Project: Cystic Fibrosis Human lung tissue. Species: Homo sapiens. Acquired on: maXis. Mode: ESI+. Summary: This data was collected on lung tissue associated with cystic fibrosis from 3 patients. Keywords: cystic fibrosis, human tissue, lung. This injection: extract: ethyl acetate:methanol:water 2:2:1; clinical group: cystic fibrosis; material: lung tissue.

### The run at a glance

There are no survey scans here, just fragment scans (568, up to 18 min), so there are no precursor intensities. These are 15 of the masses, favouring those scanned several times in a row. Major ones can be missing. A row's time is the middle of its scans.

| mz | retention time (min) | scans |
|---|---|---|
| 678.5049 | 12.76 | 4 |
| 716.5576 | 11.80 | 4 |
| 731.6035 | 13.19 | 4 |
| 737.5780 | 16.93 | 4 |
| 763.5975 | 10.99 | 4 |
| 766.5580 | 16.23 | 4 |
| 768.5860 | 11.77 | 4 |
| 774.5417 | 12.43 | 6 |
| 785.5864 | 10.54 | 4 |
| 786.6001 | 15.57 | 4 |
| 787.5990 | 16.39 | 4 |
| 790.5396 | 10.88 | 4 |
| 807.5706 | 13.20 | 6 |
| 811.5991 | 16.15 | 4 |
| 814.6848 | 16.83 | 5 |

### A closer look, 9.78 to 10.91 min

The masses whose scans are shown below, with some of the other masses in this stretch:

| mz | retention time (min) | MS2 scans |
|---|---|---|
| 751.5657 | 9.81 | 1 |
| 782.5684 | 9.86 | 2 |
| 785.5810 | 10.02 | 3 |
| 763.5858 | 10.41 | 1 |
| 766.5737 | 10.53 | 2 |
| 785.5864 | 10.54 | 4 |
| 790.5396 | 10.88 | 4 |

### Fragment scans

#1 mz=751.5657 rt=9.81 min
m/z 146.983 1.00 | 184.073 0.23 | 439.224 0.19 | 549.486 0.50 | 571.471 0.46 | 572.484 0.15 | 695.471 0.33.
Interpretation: Ion formula probably C44H80O7P+. Another ion of the same compound would help confirm this. Estimated probability 0.63.
Peak formulas, by exact mass: 439.224 C23H36O6P+; 146.983 C4H4O4P+

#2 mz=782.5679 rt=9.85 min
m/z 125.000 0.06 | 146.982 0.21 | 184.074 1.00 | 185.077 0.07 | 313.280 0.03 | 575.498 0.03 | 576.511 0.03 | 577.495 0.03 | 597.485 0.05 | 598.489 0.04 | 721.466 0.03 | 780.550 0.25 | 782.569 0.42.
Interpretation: Ion formula probably C44H81NO8P+. Estimated probability 0.70. Likely class: Glycerophospholipids.

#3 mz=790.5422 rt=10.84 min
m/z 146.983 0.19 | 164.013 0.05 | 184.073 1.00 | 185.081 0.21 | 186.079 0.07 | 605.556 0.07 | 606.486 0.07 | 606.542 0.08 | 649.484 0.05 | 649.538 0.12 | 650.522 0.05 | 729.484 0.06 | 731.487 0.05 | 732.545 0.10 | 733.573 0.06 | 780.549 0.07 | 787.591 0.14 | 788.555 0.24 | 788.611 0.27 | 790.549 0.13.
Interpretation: Ion formula probably C45H77NO8P+.
Peak formulas, by exact mass: 790.549 C45H77NO8P+ (precursor); 729.484 C43H70O7P+ (loss of C2H7NO); 605.556 C39H73O4+; 146.983 C4H4O4P+

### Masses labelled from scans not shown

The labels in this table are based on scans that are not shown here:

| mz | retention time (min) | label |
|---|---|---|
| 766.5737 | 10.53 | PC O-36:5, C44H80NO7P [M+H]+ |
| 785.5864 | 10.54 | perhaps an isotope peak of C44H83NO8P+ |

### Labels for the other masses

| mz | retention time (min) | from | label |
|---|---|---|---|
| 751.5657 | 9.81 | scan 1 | tentatively C44H80O7P+ |
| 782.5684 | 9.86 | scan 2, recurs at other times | tentatively C44H81NO8P+ (perhaps background, or a peak's tail) |
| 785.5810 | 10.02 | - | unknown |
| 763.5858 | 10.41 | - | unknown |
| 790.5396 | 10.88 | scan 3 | tentatively C45H77NO8P+ |